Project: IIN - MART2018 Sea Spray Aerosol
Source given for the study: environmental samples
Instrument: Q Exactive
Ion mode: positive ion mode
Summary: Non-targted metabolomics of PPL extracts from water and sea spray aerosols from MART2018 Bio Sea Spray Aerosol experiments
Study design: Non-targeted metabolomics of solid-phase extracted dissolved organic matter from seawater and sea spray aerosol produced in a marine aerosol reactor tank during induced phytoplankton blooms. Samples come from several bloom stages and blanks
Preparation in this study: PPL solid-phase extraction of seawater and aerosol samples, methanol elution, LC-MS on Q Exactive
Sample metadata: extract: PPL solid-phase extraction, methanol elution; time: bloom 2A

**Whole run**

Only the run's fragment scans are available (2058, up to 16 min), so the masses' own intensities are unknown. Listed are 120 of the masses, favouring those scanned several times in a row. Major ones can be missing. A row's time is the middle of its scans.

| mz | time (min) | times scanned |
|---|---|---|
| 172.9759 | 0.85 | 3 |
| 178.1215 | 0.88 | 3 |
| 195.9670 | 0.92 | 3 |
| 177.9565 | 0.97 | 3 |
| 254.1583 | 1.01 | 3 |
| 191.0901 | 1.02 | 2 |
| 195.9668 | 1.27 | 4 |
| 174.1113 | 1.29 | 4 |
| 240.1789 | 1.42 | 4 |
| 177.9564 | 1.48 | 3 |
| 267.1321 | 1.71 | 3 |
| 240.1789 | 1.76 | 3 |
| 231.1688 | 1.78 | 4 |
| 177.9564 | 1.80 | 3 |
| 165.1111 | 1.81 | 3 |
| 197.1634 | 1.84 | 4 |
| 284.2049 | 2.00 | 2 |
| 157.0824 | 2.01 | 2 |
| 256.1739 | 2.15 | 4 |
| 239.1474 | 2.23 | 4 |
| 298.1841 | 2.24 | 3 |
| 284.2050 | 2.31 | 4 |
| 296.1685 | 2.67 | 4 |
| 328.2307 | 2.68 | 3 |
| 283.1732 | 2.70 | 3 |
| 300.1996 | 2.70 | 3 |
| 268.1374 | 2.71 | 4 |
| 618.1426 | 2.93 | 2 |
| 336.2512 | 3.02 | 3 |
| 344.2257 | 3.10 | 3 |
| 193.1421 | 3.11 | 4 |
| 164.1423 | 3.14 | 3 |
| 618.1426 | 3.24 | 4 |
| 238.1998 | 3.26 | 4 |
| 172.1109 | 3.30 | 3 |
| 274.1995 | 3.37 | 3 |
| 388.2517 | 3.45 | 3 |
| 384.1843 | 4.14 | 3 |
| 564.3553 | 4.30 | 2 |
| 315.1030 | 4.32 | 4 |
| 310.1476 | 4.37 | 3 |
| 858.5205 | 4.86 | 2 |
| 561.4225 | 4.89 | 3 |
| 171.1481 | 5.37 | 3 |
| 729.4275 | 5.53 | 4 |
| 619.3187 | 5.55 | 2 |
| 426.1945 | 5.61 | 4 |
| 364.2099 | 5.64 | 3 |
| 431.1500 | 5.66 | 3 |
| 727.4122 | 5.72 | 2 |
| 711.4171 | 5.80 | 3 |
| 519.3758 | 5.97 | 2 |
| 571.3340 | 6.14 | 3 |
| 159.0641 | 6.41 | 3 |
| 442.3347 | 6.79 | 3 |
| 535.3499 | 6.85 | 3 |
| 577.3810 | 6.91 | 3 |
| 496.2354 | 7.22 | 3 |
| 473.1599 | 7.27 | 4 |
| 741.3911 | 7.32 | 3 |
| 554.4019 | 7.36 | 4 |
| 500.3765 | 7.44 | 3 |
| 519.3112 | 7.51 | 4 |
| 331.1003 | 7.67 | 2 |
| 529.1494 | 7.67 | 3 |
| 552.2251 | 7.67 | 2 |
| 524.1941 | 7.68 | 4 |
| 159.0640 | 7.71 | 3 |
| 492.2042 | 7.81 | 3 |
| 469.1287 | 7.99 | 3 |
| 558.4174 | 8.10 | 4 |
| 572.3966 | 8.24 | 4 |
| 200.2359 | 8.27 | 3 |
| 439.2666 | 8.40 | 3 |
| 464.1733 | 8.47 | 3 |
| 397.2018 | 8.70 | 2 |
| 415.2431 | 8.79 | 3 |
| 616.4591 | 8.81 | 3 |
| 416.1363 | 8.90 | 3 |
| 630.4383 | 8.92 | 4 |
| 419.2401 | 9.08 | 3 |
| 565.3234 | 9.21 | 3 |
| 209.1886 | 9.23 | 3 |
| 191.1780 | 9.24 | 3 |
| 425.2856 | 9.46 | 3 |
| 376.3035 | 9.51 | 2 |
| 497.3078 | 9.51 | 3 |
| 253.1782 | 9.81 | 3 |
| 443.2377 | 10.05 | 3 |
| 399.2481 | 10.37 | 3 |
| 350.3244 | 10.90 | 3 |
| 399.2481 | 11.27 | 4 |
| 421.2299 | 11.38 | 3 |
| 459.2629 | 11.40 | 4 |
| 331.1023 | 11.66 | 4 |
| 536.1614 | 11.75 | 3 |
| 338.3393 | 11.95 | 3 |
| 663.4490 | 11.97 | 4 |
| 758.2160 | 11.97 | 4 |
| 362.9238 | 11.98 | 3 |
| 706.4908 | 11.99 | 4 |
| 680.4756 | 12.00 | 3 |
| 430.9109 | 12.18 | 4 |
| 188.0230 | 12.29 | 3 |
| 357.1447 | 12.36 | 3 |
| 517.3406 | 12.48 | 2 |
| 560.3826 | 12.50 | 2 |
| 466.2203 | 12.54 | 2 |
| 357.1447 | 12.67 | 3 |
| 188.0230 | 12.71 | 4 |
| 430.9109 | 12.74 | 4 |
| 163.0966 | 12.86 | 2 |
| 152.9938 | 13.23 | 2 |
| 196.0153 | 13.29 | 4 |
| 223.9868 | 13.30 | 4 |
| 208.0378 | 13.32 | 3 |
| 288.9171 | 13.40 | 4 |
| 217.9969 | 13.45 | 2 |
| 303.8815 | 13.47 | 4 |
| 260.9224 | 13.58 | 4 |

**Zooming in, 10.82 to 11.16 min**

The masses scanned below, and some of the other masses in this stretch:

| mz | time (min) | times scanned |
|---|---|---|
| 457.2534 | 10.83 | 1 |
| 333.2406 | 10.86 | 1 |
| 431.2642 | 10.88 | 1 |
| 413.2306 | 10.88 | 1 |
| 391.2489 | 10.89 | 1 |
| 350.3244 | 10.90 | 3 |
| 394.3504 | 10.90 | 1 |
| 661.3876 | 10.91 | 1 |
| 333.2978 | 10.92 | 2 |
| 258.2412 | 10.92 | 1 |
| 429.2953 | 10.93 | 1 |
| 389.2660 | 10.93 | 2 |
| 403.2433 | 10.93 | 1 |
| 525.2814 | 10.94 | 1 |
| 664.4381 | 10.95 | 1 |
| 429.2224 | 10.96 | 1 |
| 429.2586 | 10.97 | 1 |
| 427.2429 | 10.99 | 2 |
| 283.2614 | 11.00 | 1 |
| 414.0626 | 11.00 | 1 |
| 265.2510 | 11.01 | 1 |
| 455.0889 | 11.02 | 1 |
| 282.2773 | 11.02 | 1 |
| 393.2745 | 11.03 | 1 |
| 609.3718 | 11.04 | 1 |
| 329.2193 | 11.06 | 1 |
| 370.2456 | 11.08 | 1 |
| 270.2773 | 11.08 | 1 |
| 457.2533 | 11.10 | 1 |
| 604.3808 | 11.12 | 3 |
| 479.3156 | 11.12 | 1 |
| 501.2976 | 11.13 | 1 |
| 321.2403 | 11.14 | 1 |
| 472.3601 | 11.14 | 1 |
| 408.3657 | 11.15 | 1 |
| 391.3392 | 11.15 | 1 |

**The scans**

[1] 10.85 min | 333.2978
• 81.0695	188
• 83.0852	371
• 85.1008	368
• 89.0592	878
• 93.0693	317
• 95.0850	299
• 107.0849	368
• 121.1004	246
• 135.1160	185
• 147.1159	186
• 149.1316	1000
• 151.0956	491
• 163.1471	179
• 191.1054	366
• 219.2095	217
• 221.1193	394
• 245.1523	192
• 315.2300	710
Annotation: Ion formula probably C19H41O4+.
Peak assignments: 81.0695 C6H9+; 83.0852 C6H11+; 85.1008 C6H13+; 93.0693 C7H9+; 95.0850 C7H11+; 107.0849 C8H11+; 121.1004 C9H13+; 135.1160 C10H15+; 147.1159 C11H15+; 149.1316 C11H17+; 151.0956 C6H15O4+; 163.1471 C12H19+; 219.2095 C16H27+
Ranked candidates for C19H40O4 [M+H]+: 2-[2-(2-tridecoxyethoxy)ethoxy]ethanol, CCCCCCCCCCCCCOCCOCCOCCO 31%; 2-[2-[2-(11-methyldodecoxy)ethoxy]ethoxy]ethanol, CC(C)CCCCCCCCCCOCCOCCOCCO 3%; none of these 66%

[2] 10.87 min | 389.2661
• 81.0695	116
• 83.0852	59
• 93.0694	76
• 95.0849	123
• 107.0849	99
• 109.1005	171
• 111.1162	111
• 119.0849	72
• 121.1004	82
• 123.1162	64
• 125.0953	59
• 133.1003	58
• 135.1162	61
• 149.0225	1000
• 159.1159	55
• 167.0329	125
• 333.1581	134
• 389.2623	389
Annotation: Ion formula probably C24H37O4+. Another ion of the same compound would help confirm this.
Peak assignments: 81.0695 C6H9+; 83.0852 C6H11+; 93.0694 C7H9+; 95.0849 C7H11+; 107.0849 C8H11+; 109.1005 C8H13+; 111.1162 C8H15+; 119.0849 C9H11+; 121.1004 C9H13+; 123.1162 C9H15+; 125.0953 C8H13O+; 133.1003 C10H13+; 135.1162 C10H15+; 149.0225 C8H5O3+; 159.1159 C12H15+; 167.0329 C8H7O4+; 389.2623 precursor

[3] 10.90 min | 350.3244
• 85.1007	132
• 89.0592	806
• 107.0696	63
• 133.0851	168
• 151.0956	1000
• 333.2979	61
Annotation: [M+NH4]+ of C19H40O4; a weak lead is 2-[2-(2-tridecoxyethoxy)ethoxy]ethanol, CCCCCCCCCCCCCOCCOCCOCCO or something close to it. Class: Organooxygen compounds.
Peak assignments: 85.1007 C6H13+; 107.0696 C4H11O3+; 151.0956 C6H15O4+; 333.2979 C19H41O4+ (NH3 lost)

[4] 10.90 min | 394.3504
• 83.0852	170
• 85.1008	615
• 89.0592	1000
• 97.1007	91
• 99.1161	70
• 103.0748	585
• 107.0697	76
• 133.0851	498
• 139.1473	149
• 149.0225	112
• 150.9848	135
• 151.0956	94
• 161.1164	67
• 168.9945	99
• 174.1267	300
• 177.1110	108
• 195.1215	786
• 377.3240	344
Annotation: Ion C21H48NO5+, likely [M+NH4]+ of C21H44O5; structure open.
Peak assignments: 83.0852 C6H11+; 85.1008 C6H13+; 97.1007 C7H13+; 99.1161 C7H15+; 103.0748 C5H11O2+; 107.0697 C4H11O3+; 139.1473 C10H19+; 151.0956 C6H15O4+; 161.1164 C8H17O3+; 195.1215 C8H19O5+; 377.3240 C21H45O5+ (NH3 lost)
Ranked candidates for C21H44O5 [M+NH4]+: 2-[2-[2-(2-tridecoxyethoxy)ethoxy]ethoxy]ethanol, CCCCCCCCCCCCCOCCOCCOCCOCCO 27%; CCCCCCCCCCCCOCCCOCCOCCOCCO (in silico) 4%; none of these 69%

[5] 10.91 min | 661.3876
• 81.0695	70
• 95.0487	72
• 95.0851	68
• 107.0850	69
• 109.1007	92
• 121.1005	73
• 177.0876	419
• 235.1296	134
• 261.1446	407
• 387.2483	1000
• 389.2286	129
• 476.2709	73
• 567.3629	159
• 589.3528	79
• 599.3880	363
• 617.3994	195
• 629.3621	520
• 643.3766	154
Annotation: Ion C35H58NaO10+, likely [M+Na]+ of C35H58O10; structure open.
Peak assignments: 81.0695 C6H9+; 95.0487 C6H7O+; 95.0851 C7H11+; 107.0850 C8H11+; 109.1007 C8H13+; 121.1005 C9H13+; 177.0876 C9H14NaO2+; 235.1296 C12H20NaO3+; 261.1446 C14H22NaO3+; 387.2483 C22H36NaO4+; 389.2286 C23H33O5+; 599.3880 C34H56NaO7+ (CH2O3 lost); 617.3994 C34H58NaO8+ (CO2 lost); 629.3621 C34H54NaO9+ (CH4O lost); 643.3766 C35H56NaO9+ (H2O lost)
Ranked candidates for C35H58O10 [M+Na]+: CCC1(C2OC(C3OC(=O)C(C)CC3C)CC2C)CCC(C2(C)CCC3(CC(O)C(C)C(C(C)C(OC)C(C)C(=O)O)O3)O2)O1 14%; COC(C(C)C(=O)O)C(C)C1OC2(CCC(C)(C3C=CC(C)(C4OC(C5OC(C)(O)C(C)CC5C)CC4C)O3)O2)CC(O)C1C (in silico) 3%; none of these 83%

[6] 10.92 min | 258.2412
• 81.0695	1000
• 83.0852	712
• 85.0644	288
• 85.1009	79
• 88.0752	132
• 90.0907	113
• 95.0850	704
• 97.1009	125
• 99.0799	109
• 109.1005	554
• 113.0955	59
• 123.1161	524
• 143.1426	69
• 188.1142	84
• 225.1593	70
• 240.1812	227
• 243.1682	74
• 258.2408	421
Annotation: Ion formula C15H32NO2+; adduct and structure open.
Peak assignments: 81.0695 C6H9+; 83.0852 C6H11+; 85.0644 C5H9O+; 85.1009 C6H13+; 88.0752 C4H10NO+; 90.0907 C4H12NO+; 95.0850 C7H11+; 97.1009 C7H13+; 99.0799 C6H11O+; 109.1005 C8H13+; 113.0955 C7H13O+; 123.1161 C9H15+; 143.1426 C9H19O+; 258.2408 precursor

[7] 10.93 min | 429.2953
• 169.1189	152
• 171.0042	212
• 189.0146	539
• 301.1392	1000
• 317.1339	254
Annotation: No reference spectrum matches. Candidate ion formulas, none certain: C25H42NaO4+ 0.18.

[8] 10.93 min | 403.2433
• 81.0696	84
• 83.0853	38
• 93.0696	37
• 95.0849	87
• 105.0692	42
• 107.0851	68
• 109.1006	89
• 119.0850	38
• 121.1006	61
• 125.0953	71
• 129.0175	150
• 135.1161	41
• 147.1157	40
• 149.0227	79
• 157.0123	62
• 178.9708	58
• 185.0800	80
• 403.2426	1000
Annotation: Ion formula probably C22H36NaO5+. Another ion of the same compound would help confirm this.
Peak assignments: 81.0696 C6H9+; 83.0853 C6H11+; 93.0696 C7H9+; 95.0849 C7H11+; 105.0692 C8H9+; 107.0851 C8H11+; 109.1006 C8H13+; 119.0850 C9H11+; 121.1006 C9H13+; 125.0953 C8H13O+; 129.0175 C5H5O4+; 135.1161 C10H15+; 147.1157 C11H15+; 149.0227 C8H5O3+; 157.0123 C6H5O5+; 185.0800 C9H13O4+; 403.2426 precursor

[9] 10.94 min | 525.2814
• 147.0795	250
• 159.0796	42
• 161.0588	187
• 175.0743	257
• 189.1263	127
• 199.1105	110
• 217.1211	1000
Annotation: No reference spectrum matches. Candidate ion formulas, none certain: C31H41O7+ 0.88. If C31H41O7+: fragments: 217.1211 C14H17O2+, 199.1105 C14H15O+, 189.1263 C13H17O+, 175.0743 C11H11O2+, 161.0588 C10H9O2+, 159.0796 C11H11O+, 147.0795 C10H11O+.

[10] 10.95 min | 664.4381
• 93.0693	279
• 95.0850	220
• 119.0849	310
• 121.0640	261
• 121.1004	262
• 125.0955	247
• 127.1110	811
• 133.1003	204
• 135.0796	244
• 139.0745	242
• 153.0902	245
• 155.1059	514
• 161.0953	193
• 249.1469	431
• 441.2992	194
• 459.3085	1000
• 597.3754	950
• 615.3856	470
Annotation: Ion C37H62NO9+, likely [M+NH4]+ of C37H58O9; structure open.
Peak assignments: 93.0693 C7H9+; 95.0850 C7H11+; 119.0849 C9H11+; 121.0640 C8H9O+; 121.1004 C9H13+; 125.0955 C8H13O+; 127.1110 C8H15O+; 133.1003 C10H13+; 135.0796 C9H11O+; 139.0745 C8H11O2+; 153.0902 C9H13O2+; 155.1059 C9H15O2+; 161.0953 C11H13O+; 249.1469 C15H21O3+; 459.3085 C28H43O5+; 597.3754 C36H53O7+; 615.3856 C36H55O8+

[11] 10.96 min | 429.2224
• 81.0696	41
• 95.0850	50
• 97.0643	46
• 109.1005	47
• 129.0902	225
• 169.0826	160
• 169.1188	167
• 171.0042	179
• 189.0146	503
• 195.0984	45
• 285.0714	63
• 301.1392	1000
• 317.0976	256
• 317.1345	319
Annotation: Ion C23H34NaO6+, likely [M+Na]+ of C23H34O6; structure open.
Peak assignments: 81.0696 C6H9+; 95.0850 C7H11+; 97.0643 C6H9O+; 109.1005 C8H13+; 129.0902 C7H13O2+; 169.0826 C7H14NaO3+; 169.1188 C8H18NaO2+; 189.0146 C8H6NaO4+; 195.0984 C9H16NaO3+; 285.0714 C14H14NaO5+; 301.1392 C16H22NaO4+; 317.0976 C15H18NaO6+; 317.1345 C16H22NaO5+
Ranked candidates for C23H34O6 [M+Na]+: CCCCCCCCOC(=O)c1ccccc1C(=O)OCC1(CC)COCOC1 10%; none of these 90%

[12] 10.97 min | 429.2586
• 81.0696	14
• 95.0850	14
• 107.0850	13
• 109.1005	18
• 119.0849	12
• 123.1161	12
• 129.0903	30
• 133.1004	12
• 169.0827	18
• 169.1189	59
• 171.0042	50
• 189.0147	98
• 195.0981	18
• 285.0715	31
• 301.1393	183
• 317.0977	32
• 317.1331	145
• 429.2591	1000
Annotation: Ion C24H38NaO5+, likely [M+Na]+ of C24H38O5; structure open.
Peak assignments: 81.0696 C6H9+; 95.0850 C7H11+; 107.0850 C8H11+; 109.1005 C8H13+; 119.0849 C9H11+; 123.1161 C9H15+; 129.0903 C7H13O2+; 133.1004 C10H13+; 169.0827 C7H14NaO3+; 169.1189 C8H18NaO2+; 189.0147 C8H6NaO4+; 195.0981 C9H16NaO3+; 301.1393 C16H22NaO4+; 317.1331 C16H22NaO5+; 429.2591 precursor

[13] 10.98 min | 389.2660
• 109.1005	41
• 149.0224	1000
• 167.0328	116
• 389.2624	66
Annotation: Ion formula C24H37O4+; adduct and structure open. Class: Benzene and substituted derivatives.
Peak assignments: 109.1005 C8H13+; 149.0224 C8H5O3+; 167.0328 C8H7O4+; 389.2624 precursor

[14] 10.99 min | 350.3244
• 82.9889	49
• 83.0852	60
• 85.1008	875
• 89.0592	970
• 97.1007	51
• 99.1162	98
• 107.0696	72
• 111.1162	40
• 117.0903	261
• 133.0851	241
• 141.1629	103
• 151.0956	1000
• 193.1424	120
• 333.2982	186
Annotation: Ion C19H44NO4+, likely [M+NH4]+ of C19H40O4; structure open.
Peak assignments: 83.0852 C6H11+; 85.1008 C6H13+; 97.1007 C7H13+; 99.1162 C7H15+; 107.0696 C4H11O3+; 111.1162 C8H15+; 117.0903 C6H13O2+; 141.1629 C10H21+; 151.0956 C6H15O4+; 193.1424 C9H21O4+; 333.2982 C19H41O4+ (NH3 lost)
Ranked candidates for C19H40O4 [M+NH4]+: 2-[2-(2-tridecoxyethoxy)ethoxy]ethanol, CCCCCCCCCCCCCOCCOCCOCCO 46%; 2-[2-[2-(11-methyldodecoxy)ethoxy]ethoxy]ethanol, CC(C)CCCCCCCCCCOCCOCCOCCO 5%; CCCCCCCCCCCCOCCCOCCOCCO (in silico) 3%; none of these 46%

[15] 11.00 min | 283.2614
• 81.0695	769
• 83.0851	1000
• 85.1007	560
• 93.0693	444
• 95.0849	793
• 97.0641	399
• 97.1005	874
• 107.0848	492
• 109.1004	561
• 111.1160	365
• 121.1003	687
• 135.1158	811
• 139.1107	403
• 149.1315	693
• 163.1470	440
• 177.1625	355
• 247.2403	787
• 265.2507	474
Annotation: Ion formula C18H35O2+; adduct and structure open.
Peak assignments: 81.0695 C6H9+; 83.0851 C6H11+; 85.1007 C6H13+; 93.0693 C7H9+; 95.0849 C7H11+; 97.0641 C6H9O+; 97.1005 C7H13+; 107.0848 C8H11+; 109.1004 C8H13+; 111.1160 C8H15+; 121.1003 C9H13+; 135.1158 C10H15+; 139.1107 C9H15O+; 149.1315 C11H17+; 247.2403 C18H31+ (2 H2O lost); 265.2507 C18H33O+ (H2O lost)

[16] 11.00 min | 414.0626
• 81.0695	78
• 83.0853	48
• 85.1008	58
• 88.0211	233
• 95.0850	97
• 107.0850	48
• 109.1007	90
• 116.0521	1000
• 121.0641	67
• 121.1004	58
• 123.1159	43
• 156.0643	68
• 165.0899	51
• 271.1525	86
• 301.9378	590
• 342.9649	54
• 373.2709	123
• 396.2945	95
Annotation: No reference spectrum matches. No formula scored well. Small ions: 165.0899 C10H13O2+, 156.0643 C7H10NO3+, 121.1004 C9H13+, 121.0641 C8H9O+, 109.1007 C8H13+, 95.0850 C7H11+, 85.1008 C6H13+, 81.0695 C6H9+.

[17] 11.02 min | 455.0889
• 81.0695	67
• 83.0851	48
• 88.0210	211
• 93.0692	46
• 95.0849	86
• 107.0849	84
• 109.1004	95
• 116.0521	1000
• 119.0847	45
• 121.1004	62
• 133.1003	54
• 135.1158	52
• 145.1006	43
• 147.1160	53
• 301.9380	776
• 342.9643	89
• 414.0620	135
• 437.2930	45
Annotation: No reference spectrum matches. No formula scored well. Small ions: 147.1160 C11H15+, 135.1158 C10H15+, 133.1003 C10H13+, 121.1004 C9H13+, 109.1004 C8H13+, 107.0849 C8H11+, 95.0849 C7H11+, 81.0695 C6H9+.

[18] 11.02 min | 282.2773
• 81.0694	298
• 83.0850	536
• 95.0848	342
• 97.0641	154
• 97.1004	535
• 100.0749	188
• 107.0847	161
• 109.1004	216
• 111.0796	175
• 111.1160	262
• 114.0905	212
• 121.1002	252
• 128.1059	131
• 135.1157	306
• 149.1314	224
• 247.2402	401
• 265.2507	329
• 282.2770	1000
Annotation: Tentatively the lipid FA 18:1 amide (C18H35NO, [M+H]+).
Peak assignments: 81.0694 C6H9+; 83.0850 C6H11+; 95.0848 C7H11+; 97.0641 C6H9O+; 97.1004 C7H13+; 100.0749 C5H10NO+; 107.0847 C8H11+; 109.1004 C8H13+; 111.0796 C7H11O+; 111.1160 C8H15+; 114.0905 C6H12NO+; 121.1002 C9H13+; 128.1059 C7H14NO+; 135.1157 C10H15+; 149.1314 C11H17+; 247.2402 C18H31+ (H2O + NH3 lost); 265.2507 C18H33O+ (NH3 lost); 282.2770 precursor

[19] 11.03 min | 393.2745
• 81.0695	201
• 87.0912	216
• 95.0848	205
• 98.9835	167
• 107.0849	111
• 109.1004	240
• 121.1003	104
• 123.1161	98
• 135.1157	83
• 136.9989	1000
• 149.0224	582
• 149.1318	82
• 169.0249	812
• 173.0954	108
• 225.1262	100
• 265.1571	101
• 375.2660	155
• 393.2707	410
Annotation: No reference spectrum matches. Candidate ion formulas, none certain: C20H42O5P+ 0.15. Small ions: 149.1318 C11H17+, 135.1157 C10H15+, 123.1161 C9H15+, 121.1003 C9H13+, 109.1004 C8H13+, 107.0849 C8H11+, 95.0848 C7H11+, 87.0912 C4H11N2+, 81.0695 C6H9+.

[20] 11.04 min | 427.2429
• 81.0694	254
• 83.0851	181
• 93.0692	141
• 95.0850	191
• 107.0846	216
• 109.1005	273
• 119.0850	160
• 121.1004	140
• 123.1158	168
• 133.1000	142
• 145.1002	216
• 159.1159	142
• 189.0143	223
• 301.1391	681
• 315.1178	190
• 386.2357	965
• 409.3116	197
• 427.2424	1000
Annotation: Ion C24H36NaO5+, likely [M+Na]+ of C24H36O5; structure open. A better scan would help confirm this.
Peak assignments: 81.0694 C6H9+; 83.0851 C6H11+; 93.0692 C7H9+; 95.0850 C7H11+; 107.0846 C8H11+; 109.1005 C8H13+; 119.0850 C9H11+; 121.1004 C9H13+; 123.1158 C9H15+; 133.1000 C10H13+; 145.1002 C11H13+; 159.1159 C12H15+; 189.0143 C8H6NaO4+; 301.1391 C16H22NaO4+; 315.1178 C16H20NaO5+; 427.2424 precursor
Ranked candidates for C24H36O5 [M+Na]+: CCCCC(CC)COC(=O)c1ccccc1C(=O)OCC(CC)CCC(C)=O (in silico) 7%; 2-O-octanoyl 1-O-octyl benzene-1,2-dicarboxylate, CCCCCCCCOC(=O)c1ccccc1C(=O)OC(=O)CCCCCCC 4%; none of these 89%

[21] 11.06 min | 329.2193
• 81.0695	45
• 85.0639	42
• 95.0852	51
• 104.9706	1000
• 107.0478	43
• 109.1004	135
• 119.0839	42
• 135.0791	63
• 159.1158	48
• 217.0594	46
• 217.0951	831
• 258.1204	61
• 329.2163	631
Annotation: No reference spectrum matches. No formula scored well. Small ions: 135.0791 C9H11O+, 109.1004 C8H13+, 95.0852 C7H11+.

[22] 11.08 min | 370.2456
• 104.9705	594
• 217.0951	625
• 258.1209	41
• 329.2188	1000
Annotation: Ion formula probably C18H38NNaO3P+.
Peak assignments: 104.9705 H3NaO3P+; 217.0951 C8H19NaO3P+; 258.1209 C10H22NNaO3P+; 329.2188 C16H35NaO3P+ (C2H3N lost)

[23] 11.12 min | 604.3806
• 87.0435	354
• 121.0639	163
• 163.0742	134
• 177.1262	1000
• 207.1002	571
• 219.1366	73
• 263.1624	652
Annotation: [M+NH4]+ of C34H50O8, probably Cc1cc(CCC(=O)OCCOCCOCCOC(=O)CCc2cc(C)c(O)c(C(C)(C)C)c2)cc(C(C)(C)C)c1O.
Peak assignments: 87.0435 C4H7O2+; 121.0639 C8H9O+; 163.0742 C10H11O2+; 177.1262 C12H17O+ (piece *Cc1cc(C)c(O)c(C(C)(C)C)c1); 207.1002 C12H15O3+; 219.1366 C14H19O2+ (piece *C(=O)CCc1cc(C)c(O)c(C(C)(C)C)c1); 263.1624 C16H23O3+ (piece *CCOC(=O)CCc1cc(C)c(O)c(C(C)(C)C)c1)
Ranked candidates for C34H50O8 [M+NH4]+: Cc1cc(CCC(=O)OCCOCCOCCOC(=O)CCc2cc(C)c(O)c(C(C)(C)C)c2)cc(C(C)(C)C)c1O 85%; none of these 15%

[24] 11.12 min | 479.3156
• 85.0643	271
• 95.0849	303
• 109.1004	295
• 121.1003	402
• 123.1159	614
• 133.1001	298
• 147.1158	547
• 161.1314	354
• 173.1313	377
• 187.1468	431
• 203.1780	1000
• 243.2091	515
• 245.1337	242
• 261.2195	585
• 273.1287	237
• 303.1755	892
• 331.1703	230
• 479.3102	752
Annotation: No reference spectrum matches. Candidate ion formulas, none certain: C28H47O4S+ 0.77. If C28H47O4S+: fragments: 303.1755 C19H27OS+, 261.2195 C18H29O+, 245.1337 C16H21S+, 243.2091 C18H27+, 203.1780 C15H23+, 187.1468 C14H19+, 173.1313 C13H17+, 161.1314 C12H17+, 147.1158 C11H15+, 133.1001 C10H13+, 123.1159 C9H15+, 121.1003 C9H13+, 109.1004 C8H13+, 95.0849 C7H11+, 85.0643 C5H9O+.

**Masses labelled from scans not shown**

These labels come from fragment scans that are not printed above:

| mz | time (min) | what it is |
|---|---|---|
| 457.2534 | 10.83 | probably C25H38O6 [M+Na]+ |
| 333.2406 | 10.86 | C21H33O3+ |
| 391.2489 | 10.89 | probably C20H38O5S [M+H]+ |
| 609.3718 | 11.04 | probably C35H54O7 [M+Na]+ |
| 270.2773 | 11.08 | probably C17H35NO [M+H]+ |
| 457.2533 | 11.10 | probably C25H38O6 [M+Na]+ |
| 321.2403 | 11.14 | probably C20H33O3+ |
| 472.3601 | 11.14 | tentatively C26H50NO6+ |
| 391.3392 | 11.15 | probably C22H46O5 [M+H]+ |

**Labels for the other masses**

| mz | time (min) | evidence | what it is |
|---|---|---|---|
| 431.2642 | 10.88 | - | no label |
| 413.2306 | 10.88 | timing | probably [M+Na]+ of the molecule that gives 391.2489 (C20H38O5S) |
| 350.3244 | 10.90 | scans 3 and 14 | tentatively 2-[2-(2-tridecoxyethoxy)ethoxy]ethanol or an isomer, C19H40O4 [M+NH4]+, usually a lab contaminant |
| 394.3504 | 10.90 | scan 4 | probably C21H44O5 [M+NH4]+ |
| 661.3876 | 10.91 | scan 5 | probably C35H58O10 [M+Na]+ |
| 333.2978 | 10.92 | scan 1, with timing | probably [M+H]+ of the molecule that gives 350.3244 (tentatively 2-[2-(2-tridecoxyethoxy)ethoxy]ethanol or an isomer), usually a lab contaminant |
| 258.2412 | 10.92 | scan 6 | C15H32NO2+ |
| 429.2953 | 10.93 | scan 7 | no label |
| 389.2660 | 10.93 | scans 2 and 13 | tentatively C24H37O4+ |
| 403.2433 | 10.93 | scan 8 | tentatively C22H36NaO5+ |
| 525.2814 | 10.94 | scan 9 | no label |
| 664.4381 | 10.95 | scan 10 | probably C37H58O9 [M+NH4]+ |
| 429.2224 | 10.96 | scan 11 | probably C23H34O6 [M+Na]+ |
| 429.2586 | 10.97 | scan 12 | probably C24H38O5 [M+Na]+ |
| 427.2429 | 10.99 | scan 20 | probably C24H36O5 [M+Na]+ |
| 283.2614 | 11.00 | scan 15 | C18H35O2+ |
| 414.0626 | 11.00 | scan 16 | no label |
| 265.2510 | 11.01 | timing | probably [M+H-NH3]+ of the molecule that gives 282.2773 (tentatively FA 18:1 amide), usually a lab contaminant |
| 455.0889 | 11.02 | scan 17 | no label |
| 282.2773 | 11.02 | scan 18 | tentatively FA 18:1 amide, C18H35NO [M+H]+, usually a lab contaminant |
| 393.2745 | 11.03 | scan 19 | no label |
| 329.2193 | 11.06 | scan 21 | no label |
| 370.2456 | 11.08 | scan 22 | tentatively C18H38NNaO3P+ |
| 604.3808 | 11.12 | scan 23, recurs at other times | likely Cc1cc(CCC(=O)OCCOCCOCCOC(=O)CCc2cc(C)c(O)c(C(C)(C)C)c2)cc(C(C)(C)C)c1O, C34H50O8 [M+NH4]+, usually a lab contaminant (perhaps background, or a peak's tail) |
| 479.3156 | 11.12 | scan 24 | no label |
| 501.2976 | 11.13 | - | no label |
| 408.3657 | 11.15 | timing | probably [M+NH4]+ of the molecule that gives 391.3392 (C22H46O5) |

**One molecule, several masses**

- At 10.89 min, 2 masses probably come from one molecule, C20H38O5S: 391.2489 [M+H]+ and 413.2306 [M+Na]+.
- At 10.90 min, 2 masses probably come from one molecule, tentatively 2-[2-(2-tridecoxyethoxy)ethoxy]ethanol or an isomer (C19H40O4), usually a lab contaminant: 350.3244 [M+NH4]+ and 333.2978 [M+H]+.
- At 11.02 min, 2 masses probably come from one molecule, tentatively FA 18:1 amide (C18H35NO), usually a lab contaminant: 282.2773 [M+H]+ and 265.2510 [M+H-NH3]+.
- At 11.15 min, 2 masses probably come from one molecule, C22H46O5: 391.3392 [M+H]+ and 408.3657 [M+NH4]+.